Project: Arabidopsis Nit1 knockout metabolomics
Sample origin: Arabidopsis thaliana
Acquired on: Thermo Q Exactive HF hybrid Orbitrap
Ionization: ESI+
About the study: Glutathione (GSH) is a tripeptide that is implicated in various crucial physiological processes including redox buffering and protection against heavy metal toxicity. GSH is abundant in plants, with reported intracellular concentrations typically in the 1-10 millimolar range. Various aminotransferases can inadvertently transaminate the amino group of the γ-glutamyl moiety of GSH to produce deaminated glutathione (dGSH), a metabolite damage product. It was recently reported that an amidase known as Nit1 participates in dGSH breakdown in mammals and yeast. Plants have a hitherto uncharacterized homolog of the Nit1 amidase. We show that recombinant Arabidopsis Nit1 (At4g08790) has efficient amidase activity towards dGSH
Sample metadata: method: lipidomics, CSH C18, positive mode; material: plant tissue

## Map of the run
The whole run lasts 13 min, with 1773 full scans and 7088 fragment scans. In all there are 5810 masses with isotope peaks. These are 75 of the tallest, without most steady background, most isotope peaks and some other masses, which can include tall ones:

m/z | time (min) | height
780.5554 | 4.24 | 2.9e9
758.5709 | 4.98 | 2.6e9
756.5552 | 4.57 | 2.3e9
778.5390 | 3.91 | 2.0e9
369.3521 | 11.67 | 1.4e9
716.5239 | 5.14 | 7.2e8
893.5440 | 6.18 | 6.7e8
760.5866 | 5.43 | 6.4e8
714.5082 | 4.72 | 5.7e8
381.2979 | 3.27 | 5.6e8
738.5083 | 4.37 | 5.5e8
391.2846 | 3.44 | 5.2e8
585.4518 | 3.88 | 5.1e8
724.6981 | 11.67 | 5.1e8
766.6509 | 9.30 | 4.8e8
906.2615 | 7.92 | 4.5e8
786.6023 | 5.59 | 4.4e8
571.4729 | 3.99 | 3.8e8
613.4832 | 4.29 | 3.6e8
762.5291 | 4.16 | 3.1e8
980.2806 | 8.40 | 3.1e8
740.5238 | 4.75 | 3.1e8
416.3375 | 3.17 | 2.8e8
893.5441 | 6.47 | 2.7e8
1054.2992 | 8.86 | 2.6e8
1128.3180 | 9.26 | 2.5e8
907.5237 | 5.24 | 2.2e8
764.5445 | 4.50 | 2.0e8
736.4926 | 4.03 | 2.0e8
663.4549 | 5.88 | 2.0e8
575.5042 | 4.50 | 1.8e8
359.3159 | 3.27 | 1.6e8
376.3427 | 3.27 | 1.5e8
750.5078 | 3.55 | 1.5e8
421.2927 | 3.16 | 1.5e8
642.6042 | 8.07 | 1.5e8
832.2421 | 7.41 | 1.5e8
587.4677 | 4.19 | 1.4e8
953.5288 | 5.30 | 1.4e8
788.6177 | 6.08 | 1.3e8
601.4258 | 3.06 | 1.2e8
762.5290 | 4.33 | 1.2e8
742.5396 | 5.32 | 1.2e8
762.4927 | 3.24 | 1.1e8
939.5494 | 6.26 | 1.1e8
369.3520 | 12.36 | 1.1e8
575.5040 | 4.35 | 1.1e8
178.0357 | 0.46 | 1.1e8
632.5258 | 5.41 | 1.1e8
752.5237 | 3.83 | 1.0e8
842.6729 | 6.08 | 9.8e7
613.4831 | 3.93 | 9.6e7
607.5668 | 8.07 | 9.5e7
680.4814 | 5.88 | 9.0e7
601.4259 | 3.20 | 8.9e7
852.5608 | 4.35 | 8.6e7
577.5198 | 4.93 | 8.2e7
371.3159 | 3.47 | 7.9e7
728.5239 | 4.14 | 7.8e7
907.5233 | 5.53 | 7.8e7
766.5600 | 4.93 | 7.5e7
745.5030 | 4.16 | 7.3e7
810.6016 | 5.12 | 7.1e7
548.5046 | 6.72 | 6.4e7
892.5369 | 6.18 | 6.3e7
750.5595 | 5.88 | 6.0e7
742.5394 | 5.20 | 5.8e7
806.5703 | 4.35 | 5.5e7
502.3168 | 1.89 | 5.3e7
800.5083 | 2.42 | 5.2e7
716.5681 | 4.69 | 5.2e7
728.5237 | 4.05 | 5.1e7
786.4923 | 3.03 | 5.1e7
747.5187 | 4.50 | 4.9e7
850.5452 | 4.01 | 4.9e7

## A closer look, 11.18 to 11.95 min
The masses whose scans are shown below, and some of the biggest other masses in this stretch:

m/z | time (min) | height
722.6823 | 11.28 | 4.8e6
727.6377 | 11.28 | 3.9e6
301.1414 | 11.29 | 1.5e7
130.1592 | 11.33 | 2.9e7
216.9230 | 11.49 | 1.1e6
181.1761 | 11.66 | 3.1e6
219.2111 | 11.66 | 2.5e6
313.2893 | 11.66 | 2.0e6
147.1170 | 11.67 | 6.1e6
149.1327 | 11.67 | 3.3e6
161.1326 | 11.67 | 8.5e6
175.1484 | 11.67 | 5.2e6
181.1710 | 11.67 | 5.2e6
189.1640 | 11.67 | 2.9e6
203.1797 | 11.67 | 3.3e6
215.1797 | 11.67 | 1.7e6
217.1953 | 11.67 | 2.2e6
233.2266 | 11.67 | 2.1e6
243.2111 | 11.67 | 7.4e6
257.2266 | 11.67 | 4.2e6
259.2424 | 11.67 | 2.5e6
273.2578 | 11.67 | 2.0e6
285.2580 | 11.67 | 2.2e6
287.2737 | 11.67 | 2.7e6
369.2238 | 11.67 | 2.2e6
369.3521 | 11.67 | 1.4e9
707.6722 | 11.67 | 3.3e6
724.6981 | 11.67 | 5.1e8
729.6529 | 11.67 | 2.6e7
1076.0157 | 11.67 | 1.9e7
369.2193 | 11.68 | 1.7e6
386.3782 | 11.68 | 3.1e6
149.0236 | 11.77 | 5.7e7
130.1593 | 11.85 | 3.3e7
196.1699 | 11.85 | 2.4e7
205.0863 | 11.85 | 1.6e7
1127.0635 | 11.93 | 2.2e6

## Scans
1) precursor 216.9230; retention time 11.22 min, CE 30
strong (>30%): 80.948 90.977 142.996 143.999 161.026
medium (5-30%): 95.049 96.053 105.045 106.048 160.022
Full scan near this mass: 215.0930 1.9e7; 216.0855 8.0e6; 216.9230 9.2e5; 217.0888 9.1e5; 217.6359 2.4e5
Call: Reads as salt cluster ion (C2O2ClF3Na3+).

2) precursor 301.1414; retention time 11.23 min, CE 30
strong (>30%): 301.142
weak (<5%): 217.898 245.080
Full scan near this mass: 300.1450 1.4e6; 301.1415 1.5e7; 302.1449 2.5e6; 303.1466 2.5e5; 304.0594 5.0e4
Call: Best ion formula, uncertain: C16H22NaO4+. A better scan would help confirm this.

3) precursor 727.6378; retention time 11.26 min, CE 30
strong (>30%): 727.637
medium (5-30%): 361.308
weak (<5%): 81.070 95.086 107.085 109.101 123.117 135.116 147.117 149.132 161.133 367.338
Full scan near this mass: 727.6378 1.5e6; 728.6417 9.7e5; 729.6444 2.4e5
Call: Likely SE 27:2/22:1, CCCCCCCCC=CCCCCCCCCCCCC(=O)OC1CCC2(C)C(=CCC3C2CCC2(C)C(C(C)CCC=C(C)C)CCC32)C1 or a close isomer (C49H84O2, [M+Na]+).
Fragment ions:
- 95.086: C7H11+
- 109.101: C8H13+
- 135.116: C10H15+
- 147.117: C11H15+
- 149.132: C11H17+
- 161.133: C12H17+
- 361.308: C22H42NaO2+
- 727.637: C49H84NaO2+ (precursor)

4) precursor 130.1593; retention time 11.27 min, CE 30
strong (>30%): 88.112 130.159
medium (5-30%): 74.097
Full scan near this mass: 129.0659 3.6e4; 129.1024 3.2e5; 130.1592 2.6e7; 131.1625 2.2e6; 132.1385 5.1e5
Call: Ion formula C8H20N+; adduct and structure open. Class: Organonitrogen compounds.
Fragment ions:
- 74.097: C4H12N+ (C4H8 lost)
- 88.112: C5H14N+ (C3H6 lost)
- 130.159: C8H20N+ (precursor)

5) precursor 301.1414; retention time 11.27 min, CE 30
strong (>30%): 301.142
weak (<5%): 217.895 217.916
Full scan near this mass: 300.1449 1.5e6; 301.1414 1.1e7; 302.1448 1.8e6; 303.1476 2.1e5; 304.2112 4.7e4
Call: Best ion formula, uncertain: C16H22NaO4+. A better scan would help confirm this.

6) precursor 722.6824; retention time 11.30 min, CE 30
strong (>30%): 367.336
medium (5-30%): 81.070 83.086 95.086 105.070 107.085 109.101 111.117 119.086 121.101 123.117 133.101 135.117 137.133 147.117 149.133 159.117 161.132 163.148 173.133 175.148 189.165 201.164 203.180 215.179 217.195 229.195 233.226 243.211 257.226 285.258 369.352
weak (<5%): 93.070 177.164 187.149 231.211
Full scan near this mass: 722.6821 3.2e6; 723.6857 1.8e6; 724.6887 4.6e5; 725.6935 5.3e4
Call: Comes out with scan 3, and together they fit one molecule, C49H84O2, as [M+Na]+ there and [M+NH4]+ here. A weak lead: CE 22:2, C49H84O2, [M+NH4]+.
Fragment ions:
- 81.070: C6H9+
- 83.086: C6H11+
- 93.070: C7H9+
- 95.086: C7H11+
- 105.070: C8H9+
- 107.085: C8H11+
- 109.101: C8H13+
- 111.117: C8H15+
- 119.086: C9H11+
- 121.101: C9H13+
- 123.117: C9H15+
- 133.101: C10H13+
- 135.117: C10H15+
- 137.133: C10H17+
- 147.117: C11H15+
- 149.133: C11H17+
- 159.117: C12H15+
- 161.132: C12H17+
- 163.148: C12H19+
- 173.133: C13H17+
- 175.148: C13H19+
- 177.164: C13H21+
- 187.149: C14H19+
- 201.164: C15H21+
- 203.180: C15H23+
- 215.179: C16H23+
- 217.195: C16H25+
- 229.195: C17H25+
- 231.211: C17H27+
- 233.226: C17H29+
- 243.211: C18H27+
- 257.226: C19H29+
- 285.258: C21H33+
- 367.336: C27H43+
- 369.352: C27H45+

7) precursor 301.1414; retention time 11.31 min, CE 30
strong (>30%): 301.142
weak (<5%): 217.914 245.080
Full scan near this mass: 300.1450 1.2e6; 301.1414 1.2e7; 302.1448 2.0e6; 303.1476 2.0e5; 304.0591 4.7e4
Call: Ion formula C16H22NaO4+; adduct and structure open. A better scan would help confirm this.

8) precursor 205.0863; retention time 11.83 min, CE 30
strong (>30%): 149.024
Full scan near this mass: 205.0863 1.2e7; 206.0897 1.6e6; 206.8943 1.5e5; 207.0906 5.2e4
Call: Ion formula C12H13O3+; adduct and structure open.
Fragment ions:
- 149.024: C8H5O3+ (C4H8 lost)

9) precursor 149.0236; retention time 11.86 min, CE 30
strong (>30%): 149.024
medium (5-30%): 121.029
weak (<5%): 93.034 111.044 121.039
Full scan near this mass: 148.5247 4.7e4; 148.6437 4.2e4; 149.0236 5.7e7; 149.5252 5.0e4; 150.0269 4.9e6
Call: Ion formula C8H5O3+; adduct and structure open.
Fragment ions:
- 93.034: C6H5O+ (C2O2 lost)
- 121.029: C7H5O2+ (CO lost)
- 149.024: C8H5O3+ (precursor)

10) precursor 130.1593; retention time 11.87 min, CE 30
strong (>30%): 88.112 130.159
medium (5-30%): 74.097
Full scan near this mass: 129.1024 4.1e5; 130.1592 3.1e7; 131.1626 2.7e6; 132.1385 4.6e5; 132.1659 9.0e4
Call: Ion formula C8H20N+; adduct and structure open. Class: Organonitrogen compounds.
Fragment ions:
- 74.097: C4H12N+ (C4H8 lost)
- 88.112: C5H14N+ (C3H6 lost)
- 130.159: C8H20N+ (precursor)

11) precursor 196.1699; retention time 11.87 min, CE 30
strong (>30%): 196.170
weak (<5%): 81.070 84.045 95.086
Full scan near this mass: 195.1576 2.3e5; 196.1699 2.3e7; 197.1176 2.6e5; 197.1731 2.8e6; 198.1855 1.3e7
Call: Ion formula C12H22NO+; adduct and structure open.
Fragment ions:
- 81.070: C6H9+
- 84.045: C4H6NO+
- 95.086: C7H11+
- 196.170: C12H22NO+ (precursor)

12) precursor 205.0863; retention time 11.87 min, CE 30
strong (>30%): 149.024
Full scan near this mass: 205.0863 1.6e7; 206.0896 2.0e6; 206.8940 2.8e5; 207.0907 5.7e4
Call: Ion formula C12H13O3+; adduct and structure open.
Fragment ions:
- 149.024: C8H5O3+ (C4H8 lost)

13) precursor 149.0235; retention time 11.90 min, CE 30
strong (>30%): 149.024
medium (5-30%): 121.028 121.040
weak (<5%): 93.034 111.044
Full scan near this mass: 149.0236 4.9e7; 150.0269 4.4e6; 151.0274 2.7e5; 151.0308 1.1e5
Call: Ion formula C8H5O3+; adduct and structure open.
Fragment ions:
- 93.034: C6H5O+ (C2O2 lost)
- 121.028: C7H5O2+ (CO lost)
- 149.024: C8H5O3+ (precursor)

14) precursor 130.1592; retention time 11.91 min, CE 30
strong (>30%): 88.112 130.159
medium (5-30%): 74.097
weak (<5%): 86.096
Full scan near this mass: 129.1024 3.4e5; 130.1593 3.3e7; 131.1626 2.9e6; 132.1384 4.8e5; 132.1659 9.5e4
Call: Ion formula C8H20N+; adduct and structure open. Class: Organonitrogen compounds.
Fragment ions:
- 74.097: C4H12N+ (C4H8 lost)
- 88.112: C5H14N+ (C3H6 lost)
- 130.159: C8H20N+ (precursor)

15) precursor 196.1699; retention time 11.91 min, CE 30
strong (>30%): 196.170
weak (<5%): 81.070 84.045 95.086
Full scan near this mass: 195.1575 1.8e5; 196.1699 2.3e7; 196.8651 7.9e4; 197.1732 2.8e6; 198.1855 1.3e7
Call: Ion formula C12H22NO+; adduct and structure open.
Fragment ions:
- 81.070: C6H9+
- 84.045: C4H6NO+
- 95.086: C7H11+
- 196.170: C12H22NO+ (precursor)

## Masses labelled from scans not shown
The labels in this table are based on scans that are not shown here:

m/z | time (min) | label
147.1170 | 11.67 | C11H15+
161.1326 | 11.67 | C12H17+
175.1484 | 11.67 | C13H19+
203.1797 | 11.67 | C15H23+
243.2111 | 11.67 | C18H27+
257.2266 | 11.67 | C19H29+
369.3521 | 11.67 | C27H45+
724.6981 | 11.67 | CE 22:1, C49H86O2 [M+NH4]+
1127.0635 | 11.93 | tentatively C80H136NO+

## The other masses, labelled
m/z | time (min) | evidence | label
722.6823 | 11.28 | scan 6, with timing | probably [M+NH4]+ of the molecule that gives 727.6377 (likely SE 27:2/22:1 or an isomer)
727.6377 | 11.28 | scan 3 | likely SE 27:2/22:1 or an isomer, C49H84O2 [M+Na]+
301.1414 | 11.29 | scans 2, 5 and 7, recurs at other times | tentatively C16H22NaO4+ (perhaps background, or a peak's tail)
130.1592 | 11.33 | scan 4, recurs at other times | C8H20N+ (perhaps background, or a peak's tail)
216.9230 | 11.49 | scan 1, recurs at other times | probably a salt cluster ion (perhaps background, or a peak's tail)
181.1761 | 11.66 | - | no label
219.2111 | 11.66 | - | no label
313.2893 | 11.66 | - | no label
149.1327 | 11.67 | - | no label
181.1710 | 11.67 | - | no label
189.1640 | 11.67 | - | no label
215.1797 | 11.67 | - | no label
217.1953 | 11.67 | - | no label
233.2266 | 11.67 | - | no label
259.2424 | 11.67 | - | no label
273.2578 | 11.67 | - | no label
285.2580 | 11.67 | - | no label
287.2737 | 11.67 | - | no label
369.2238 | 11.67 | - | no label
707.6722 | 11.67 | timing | probably [M+H]+ of the molecule that gives 724.6981 (CE 22:1)
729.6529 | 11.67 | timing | probably [M+Na]+ of the molecule that gives 724.6981 (CE 22:1)
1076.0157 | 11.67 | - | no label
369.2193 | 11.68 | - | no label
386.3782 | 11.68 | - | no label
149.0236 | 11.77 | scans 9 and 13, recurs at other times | C8H5O3+ (perhaps background, or a peak's tail)
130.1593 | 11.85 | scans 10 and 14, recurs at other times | C8H20N+ (perhaps background, or a peak's tail)
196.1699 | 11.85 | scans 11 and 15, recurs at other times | C12H22NO+ (perhaps background, or a peak's tail)
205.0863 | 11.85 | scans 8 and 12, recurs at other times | C12H13O3+ (perhaps background, or a peak's tail)

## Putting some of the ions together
- At 11.28 min, 2 masses probably come from one molecule, likely SE 27:2/22:1 or an isomer (C49H84O2): 727.6377 [M+Na]+ and 722.6823 [M+NH4]+.
- At 11.67 min, 3 masses probably come from one molecule, CE 22:1 (C49H86O2): 724.6981 [M+NH4]+, 707.6722 [M+H]+ and 729.6529 [M+Na]+.